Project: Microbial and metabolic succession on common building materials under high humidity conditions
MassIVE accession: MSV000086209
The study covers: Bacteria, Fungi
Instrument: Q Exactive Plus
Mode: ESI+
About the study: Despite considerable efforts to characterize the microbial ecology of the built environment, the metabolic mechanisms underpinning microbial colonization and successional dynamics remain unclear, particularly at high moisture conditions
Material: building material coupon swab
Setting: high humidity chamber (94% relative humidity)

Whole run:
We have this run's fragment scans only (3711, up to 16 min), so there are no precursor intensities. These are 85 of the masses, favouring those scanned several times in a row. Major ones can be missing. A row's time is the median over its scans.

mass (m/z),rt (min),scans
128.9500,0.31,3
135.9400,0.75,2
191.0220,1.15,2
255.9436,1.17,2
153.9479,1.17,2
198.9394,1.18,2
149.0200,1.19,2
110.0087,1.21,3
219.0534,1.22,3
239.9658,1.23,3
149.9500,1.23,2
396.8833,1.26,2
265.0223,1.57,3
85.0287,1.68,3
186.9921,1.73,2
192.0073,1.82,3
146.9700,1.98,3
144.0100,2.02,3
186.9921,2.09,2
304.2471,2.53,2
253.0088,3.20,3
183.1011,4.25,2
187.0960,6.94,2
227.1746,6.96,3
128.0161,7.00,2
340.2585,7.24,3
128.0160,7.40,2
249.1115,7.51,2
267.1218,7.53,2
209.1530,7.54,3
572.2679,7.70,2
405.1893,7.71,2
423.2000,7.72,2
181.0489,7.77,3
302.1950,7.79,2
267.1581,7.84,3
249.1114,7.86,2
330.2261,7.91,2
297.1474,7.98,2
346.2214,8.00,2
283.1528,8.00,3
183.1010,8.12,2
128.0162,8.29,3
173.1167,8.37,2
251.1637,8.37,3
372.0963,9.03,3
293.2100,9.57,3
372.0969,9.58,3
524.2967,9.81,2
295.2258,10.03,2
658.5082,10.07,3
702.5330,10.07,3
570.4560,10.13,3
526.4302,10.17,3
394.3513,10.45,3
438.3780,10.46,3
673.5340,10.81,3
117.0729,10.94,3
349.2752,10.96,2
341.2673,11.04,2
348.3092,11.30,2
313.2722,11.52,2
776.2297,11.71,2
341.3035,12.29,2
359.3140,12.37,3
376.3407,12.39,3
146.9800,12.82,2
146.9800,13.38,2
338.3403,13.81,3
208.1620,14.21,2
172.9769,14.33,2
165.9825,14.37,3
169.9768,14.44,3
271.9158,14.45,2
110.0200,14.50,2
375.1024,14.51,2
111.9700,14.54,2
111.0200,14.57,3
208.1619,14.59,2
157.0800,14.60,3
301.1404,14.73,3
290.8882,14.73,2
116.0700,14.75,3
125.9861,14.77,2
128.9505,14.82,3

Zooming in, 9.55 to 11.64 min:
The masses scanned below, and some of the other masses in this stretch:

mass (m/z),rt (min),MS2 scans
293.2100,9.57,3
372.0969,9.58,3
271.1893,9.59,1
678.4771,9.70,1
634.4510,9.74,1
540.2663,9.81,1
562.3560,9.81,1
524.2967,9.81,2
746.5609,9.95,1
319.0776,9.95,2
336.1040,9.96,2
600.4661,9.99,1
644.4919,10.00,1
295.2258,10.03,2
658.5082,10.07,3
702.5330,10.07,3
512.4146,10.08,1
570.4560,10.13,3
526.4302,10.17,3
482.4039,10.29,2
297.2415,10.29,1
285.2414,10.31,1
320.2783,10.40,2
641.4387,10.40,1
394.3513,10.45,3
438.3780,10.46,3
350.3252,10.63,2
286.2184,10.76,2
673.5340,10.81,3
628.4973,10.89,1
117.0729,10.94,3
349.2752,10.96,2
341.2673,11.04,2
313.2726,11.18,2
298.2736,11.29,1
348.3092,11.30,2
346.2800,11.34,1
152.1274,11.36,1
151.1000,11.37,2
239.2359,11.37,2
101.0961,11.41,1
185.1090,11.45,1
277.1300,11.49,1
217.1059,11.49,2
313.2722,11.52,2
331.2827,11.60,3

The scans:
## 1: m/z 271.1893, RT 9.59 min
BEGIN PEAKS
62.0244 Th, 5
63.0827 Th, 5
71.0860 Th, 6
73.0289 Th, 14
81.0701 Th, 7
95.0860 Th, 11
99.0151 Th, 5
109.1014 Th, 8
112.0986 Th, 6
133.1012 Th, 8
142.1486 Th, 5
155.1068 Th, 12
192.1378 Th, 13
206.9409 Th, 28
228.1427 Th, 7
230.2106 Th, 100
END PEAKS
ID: Best ion formula, uncertain: C15H27O4+. Possibly formed in the source. Much of the strong signal is not assigned to this ion.

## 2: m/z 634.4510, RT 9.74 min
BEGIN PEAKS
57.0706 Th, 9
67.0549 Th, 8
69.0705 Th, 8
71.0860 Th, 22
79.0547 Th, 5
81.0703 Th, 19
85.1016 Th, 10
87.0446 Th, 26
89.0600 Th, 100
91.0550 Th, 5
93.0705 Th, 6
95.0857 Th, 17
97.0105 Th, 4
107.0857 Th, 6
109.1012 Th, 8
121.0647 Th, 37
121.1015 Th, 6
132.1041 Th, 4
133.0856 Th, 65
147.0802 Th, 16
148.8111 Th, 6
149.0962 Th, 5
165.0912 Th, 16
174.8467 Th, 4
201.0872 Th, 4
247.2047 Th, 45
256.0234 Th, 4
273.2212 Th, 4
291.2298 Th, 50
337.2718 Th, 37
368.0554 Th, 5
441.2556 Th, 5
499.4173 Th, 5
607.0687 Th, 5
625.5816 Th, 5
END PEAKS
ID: [M+NH4]+ of C33H60O10; best candidate, uncertain: Nonoxynol-9, CCCCCCCCCc1ccc(OCCOCCOCCOCCOCCOCCOCCOCCOCCO)cc1.
Structure candidates for C33H60O10 [M+NH4]+, most likely first: 0.55 Nonoxynol-9, CCCCCCCCCc1ccc(OCCOCCOCCOCCOCCOCCOCCOCCOCCO)cc1 | 0.08 CCC(C)CCC(CC)c1ccc(OCCOCCOCCOCCOCCOCCOCCOCCOCCO)cc1 | 0.04 CCC(C)CC(C)(CC)c1ccc(OCCOCCOCCOCCOCCOCCOCCOCCOCCO)cc1 | 0.33 none of these
Peak formulas, by exact mass: m/z 337.2718 C21H37O3+ | m/z 273.2212 C19H29O+ | m/z 247.2047 C17H27O+ | m/z 165.0912 C10H13O2+ | m/z 149.0962 C10H13O+ | m/z 147.0802 C10H11O+ | m/z 133.0856 C6H13O3+ | m/z 121.1015 C9H13+ | m/z 121.0647 C8H9O+ | m/z 109.1012 C8H13+ | m/z 107.0857 C8H11+ | m/z 95.0857 C7H11+ | m/z 93.0705 C7H9+ | m/z 91.0550 C7H7+ | m/z 89.0600 C4H9O2+ | m/z 87.0446 C4H7O2+ | m/z 85.1016 C6H13+ | m/z 81.0703 C6H9+ | m/z 79.0547 C6H7+ | m/z 71.0860 C5H11+ | m/z 69.0705 C5H9+ | m/z 67.0549 C5H7+ | m/z 57.0706 C4H9+

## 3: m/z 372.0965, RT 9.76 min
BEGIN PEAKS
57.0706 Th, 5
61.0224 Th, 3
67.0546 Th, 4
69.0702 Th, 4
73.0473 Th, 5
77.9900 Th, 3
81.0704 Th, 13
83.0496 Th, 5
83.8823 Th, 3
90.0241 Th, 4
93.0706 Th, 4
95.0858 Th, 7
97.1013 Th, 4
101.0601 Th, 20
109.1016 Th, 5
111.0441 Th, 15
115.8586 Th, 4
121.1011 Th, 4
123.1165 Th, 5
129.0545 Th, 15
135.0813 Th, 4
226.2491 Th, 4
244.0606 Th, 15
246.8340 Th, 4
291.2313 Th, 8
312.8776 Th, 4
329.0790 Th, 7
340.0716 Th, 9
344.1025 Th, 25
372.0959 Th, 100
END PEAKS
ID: Best ion formula, uncertain: C21H14N3O4+. This scan alone may not settle the call.

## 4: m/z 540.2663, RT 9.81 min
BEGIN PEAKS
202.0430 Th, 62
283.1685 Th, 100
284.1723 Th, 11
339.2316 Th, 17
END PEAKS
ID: Tentative formulas, best first: C27H39N3NaO7+, score 0.10.

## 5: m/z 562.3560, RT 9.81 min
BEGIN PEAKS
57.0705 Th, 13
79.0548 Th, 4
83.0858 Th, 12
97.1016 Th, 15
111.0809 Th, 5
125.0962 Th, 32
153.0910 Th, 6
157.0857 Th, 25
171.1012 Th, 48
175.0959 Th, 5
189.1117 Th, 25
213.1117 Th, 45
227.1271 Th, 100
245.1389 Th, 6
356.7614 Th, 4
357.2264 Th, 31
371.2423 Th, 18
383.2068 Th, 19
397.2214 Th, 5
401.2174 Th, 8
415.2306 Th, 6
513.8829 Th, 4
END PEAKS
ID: Best ion formula, uncertain: C28H52NO10+.
Peak formulas, by exact mass: m/z 415.2306 C21H35O8+ | m/z 401.2174 C20H33O8+ | m/z 371.2423 C20H35O6+ | m/z 357.2264 C19H33O6+ | m/z 245.1389 C12H21O5+ | m/z 227.1271 C12H19O4+ | m/z 213.1117 C11H17O4+ | m/z 189.1117 C9H17O4+ | m/z 175.0959 C8H15O4+ | m/z 171.1012 C9H15O3+ | m/z 157.0857 C8H13O3+ | m/z 153.0910 C9H13O2+ | m/z 125.0962 C8H13O+ | m/z 111.0809 C7H11O+ | m/z 97.1016 C7H13+ | m/z 83.0858 C6H11+ | m/z 79.0548 C6H7+ | m/z 57.0705 C4H9+

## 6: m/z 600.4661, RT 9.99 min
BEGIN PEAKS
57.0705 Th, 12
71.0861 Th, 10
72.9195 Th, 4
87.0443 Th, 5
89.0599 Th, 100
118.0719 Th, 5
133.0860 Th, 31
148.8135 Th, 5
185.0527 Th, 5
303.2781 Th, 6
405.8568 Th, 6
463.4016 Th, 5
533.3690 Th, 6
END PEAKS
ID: [M+NH4]+ of C30H62O10; probably Polidocanol, CCCCCCCCCCCCOCCOCCOCCOCCOCCOCCOCCOCCOCCO or a near isomer.
Peak formulas, by exact mass: m/z 133.0860 C6H13O3+ | m/z 89.0599 C4H9O2+ | m/z 87.0443 C4H7O2+ | m/z 71.0861 C5H11+ | m/z 57.0705 C4H9+

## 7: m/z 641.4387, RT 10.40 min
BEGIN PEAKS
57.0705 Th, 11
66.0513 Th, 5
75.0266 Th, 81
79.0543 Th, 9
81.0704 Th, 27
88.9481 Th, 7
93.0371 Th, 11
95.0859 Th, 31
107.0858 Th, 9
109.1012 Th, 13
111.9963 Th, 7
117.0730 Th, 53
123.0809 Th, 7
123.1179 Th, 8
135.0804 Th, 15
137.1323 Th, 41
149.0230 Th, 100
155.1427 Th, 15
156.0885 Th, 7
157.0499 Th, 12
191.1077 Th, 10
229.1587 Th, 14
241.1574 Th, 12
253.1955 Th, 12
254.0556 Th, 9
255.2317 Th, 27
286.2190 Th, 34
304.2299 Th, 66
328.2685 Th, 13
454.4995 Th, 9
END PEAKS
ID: Best ion formula, uncertain: C33H59N4O8+. The selected precursor is its M+2 isotope peak.

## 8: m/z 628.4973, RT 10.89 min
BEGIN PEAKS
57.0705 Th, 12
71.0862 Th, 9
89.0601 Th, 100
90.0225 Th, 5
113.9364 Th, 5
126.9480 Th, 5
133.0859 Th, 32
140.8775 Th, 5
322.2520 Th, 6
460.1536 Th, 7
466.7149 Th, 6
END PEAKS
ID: Tentatively CCCCCCCCCCCCCCOCCOCCOCCOCCOCCOCCOCCOCCOCCO or a related isomer (C32H66O10, [M+NH4]+). This scan alone may not settle the call.
Peak formulas, by exact mass: m/z 322.2520 C23H32N+ | m/z 133.0859 C6H13O3+ | m/z 89.0601 C4H9O2+ | m/z 71.0862 C5H11+ | m/z 57.0705 C4H9+

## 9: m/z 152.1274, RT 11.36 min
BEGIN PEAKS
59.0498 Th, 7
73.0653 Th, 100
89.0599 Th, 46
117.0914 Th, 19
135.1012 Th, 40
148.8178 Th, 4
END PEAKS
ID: [M+NH4]+ of C6H14O3, probably 2-(2-Ethoxyethoxy)ethanol, CCOCCOCCO.
Structure candidates for C6H14O3 [M+NH4]+, most likely first: 0.81 2-(2-Ethoxyethoxy)ethanol, CCOCCOCCO | 0.19 none of these
Peak formulas, by exact mass: m/z 135.1012 C6H15O3+ | m/z 117.0914 C6H13O2+ | m/z 89.0599 C4H9O2+ | m/z 73.0653 C4H9O+ (piece *CCOCC) | m/z 59.0498 C3H7O+

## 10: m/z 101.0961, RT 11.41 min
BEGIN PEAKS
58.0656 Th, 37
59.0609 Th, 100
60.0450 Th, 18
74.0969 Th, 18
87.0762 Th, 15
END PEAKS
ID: Best ion formula, uncertain: C6H13O+. This scan alone may not settle the call. Much of the strong signal is not assigned to this ion.

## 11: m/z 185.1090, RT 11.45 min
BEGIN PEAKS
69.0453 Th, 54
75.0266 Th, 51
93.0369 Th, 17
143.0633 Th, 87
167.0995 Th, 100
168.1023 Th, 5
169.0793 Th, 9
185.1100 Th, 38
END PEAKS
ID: Precursor loses H2O to 167.0995, C3H6 to 143.0633.

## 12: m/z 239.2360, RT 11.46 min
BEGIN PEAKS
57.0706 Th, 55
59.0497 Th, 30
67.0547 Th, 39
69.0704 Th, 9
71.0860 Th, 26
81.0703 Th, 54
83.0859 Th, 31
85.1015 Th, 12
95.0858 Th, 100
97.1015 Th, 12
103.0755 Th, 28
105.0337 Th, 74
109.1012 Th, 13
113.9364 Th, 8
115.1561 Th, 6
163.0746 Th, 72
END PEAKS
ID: A weak lead: FA 16:0, C16H32O2, [M+H-H2O]+.
Peak formulas, by exact mass: m/z 109.1012 C8H13+ | m/z 97.1015 C7H13+ | m/z 95.0858 C7H11+ | m/z 85.1015 C6H13+ | m/z 83.0859 C6H11+ | m/z 81.0703 C6H9+ | m/z 71.0860 C5H11+ | m/z 69.0704 C5H9+ | m/z 67.0547 C5H7+ | m/z 59.0497 C3H7O+ | m/z 57.0706 C4H9+

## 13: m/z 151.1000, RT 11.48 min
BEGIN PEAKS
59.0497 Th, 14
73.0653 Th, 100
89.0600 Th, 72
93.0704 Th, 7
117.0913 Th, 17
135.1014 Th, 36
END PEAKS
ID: By mass alone: 93.0704 C7H9+.

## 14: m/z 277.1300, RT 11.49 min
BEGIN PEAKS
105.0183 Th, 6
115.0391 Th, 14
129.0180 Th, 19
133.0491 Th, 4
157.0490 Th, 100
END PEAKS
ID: By mass alone: 115.0391 C5H7O3+, 105.0183 C3H5O4+. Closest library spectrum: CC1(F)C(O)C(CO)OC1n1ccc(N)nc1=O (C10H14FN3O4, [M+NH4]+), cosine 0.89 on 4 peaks; too weak to name it.

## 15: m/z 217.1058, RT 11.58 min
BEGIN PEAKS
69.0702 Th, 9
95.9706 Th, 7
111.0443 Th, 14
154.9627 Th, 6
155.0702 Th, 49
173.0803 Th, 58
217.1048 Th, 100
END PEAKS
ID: Tentative formulas, best first: C10H17O5+, score 0.57. Top candidate: [M+H]+ of C10H16O5. Assuming C10H17O5+: assigned ions: 173.0803 C8H13O4+, 155.0702 C8H11O3+, 111.0443 C6H7O2+, 69.0702 C5H9+.

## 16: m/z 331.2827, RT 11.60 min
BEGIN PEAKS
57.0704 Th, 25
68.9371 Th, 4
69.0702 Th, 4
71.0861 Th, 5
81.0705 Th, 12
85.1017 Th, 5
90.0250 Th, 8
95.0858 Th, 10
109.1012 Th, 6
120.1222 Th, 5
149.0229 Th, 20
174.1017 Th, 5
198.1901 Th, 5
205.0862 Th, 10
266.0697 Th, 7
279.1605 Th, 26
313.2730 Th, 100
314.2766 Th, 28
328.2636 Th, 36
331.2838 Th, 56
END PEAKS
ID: A weak lead: MG 16:0, C19H38O4, [M+H]+.
Peak formulas, by exact mass: m/z 331.2838 C19H39O4+ (precursor) | m/z 313.2730 C19H37O3+ | m/z 109.1012 C8H13+ | m/z 95.0858 C7H11+ | m/z 85.1017 C6H13+ | m/z 81.0705 C6H9+ | m/z 71.0861 C5H11+ | m/z 69.0702 C5H9+ | m/z 57.0704 C4H9+

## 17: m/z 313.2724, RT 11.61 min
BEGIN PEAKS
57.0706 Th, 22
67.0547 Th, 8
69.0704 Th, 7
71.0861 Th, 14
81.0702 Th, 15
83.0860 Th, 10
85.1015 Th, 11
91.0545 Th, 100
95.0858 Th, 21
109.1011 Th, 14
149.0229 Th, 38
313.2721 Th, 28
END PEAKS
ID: Elutes with scan 16, and together they fit one molecule, C19H38O4, as [M+H]+ there and [M+H-H2O]+ here. A weak lead: MG 16:0, C19H38O4, [M+H-H2O]+.
Peak formulas, by exact mass: m/z 313.2721 C19H37O3+ (precursor) | m/z 109.1011 C8H13+ | m/z 95.0858 C7H11+ | m/z 91.0545 C7H7+ | m/z 85.1015 C6H13+ | m/z 83.0860 C6H11+ | m/z 81.0702 C6H9+ | m/z 71.0861 C5H11+ | m/z 69.0704 C5H9+ | m/z 67.0547 C5H7+ | m/z 57.0706 C4H9+

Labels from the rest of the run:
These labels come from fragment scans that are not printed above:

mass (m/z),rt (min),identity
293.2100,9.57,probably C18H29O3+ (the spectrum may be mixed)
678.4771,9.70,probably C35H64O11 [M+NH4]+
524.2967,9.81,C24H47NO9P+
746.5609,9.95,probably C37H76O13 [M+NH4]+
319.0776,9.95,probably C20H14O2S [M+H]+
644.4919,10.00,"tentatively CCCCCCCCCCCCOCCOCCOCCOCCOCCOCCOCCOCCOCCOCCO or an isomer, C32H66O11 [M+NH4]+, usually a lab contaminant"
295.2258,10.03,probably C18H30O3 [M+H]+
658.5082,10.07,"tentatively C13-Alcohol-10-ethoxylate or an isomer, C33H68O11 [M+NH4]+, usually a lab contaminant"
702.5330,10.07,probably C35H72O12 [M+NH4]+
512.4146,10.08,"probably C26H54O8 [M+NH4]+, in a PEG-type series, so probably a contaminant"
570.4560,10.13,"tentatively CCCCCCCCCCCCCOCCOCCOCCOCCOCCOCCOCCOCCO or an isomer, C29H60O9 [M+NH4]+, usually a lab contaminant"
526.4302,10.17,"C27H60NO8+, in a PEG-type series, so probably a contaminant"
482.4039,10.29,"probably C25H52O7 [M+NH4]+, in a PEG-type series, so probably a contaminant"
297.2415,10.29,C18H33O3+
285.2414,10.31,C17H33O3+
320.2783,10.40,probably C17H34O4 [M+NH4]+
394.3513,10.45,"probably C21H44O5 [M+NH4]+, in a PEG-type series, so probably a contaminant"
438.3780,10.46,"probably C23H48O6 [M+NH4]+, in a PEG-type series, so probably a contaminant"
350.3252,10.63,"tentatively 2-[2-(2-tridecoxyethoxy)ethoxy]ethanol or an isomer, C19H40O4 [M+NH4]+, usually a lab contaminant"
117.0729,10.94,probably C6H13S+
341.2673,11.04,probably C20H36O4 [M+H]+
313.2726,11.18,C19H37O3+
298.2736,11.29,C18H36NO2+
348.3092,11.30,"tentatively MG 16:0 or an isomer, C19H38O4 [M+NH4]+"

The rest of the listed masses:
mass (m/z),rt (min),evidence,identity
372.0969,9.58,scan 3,tentatively C21H14N3O4+
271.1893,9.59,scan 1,tentatively C15H27O4+ (the spectrum may be mixed)
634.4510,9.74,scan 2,"tentatively Nonoxynol-9, C33H60O10 [M+NH4]+, usually a lab contaminant"
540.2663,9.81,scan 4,unknown
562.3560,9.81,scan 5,tentatively C28H52NO10+
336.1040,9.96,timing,probably [M+NH4]+ of the molecule that gives 319.0776 (C20H14O2S)
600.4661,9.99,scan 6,"likely Polidocanol or an isomer, C30H62O10 [M+NH4]+, usually a lab contaminant"
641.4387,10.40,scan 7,perhaps an isotope peak of C33H59N4O8+
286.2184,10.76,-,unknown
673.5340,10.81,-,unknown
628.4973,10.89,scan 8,"tentatively CCCCCCCCCCCCCCOCCOCCOCCOCCOCCOCCOCCOCCOCCO or an isomer, C32H66O10 [M+NH4]+, usually a lab contaminant"
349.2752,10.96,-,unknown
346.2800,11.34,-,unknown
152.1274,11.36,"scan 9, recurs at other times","likely 2-(2-Ethoxyethoxy)ethanol, C6H14O3 [M+NH4]+, usually a lab contaminant (perhaps background, or a peak's tail)"
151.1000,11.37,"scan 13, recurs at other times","unknown (perhaps background, or a peak's tail)"
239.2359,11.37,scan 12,"tentatively FA 16:0, C16H32O2 [M+H-H2O]+"
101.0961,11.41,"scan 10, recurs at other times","tentatively C6H13O+ (the spectrum may be mixed) (perhaps background, or a peak's tail)"
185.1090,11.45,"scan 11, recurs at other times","unknown (perhaps background, or a peak's tail)"
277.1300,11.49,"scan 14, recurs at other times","unknown (perhaps background, or a peak's tail)"
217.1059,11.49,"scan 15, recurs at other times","unknown (perhaps background, or a peak's tail)"
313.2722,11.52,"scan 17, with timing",probably [M+H-H2O]+ of the molecule that gives 331.2827 (tentatively MG 16:0)
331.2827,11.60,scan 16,"tentatively MG 16:0, C19H38O4 [M+H]+"

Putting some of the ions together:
- At 9.95 min, 2 masses probably come from one molecule, C20H14O2S: 319.0776 [M+H]+ and 336.1040 [M+NH4]+.
- At 11.60 min, 2 masses probably come from one molecule, tentatively MG 16:0 (C19H38O4): 331.2827 [M+H]+ and 313.2722 [M+H-H2O]+.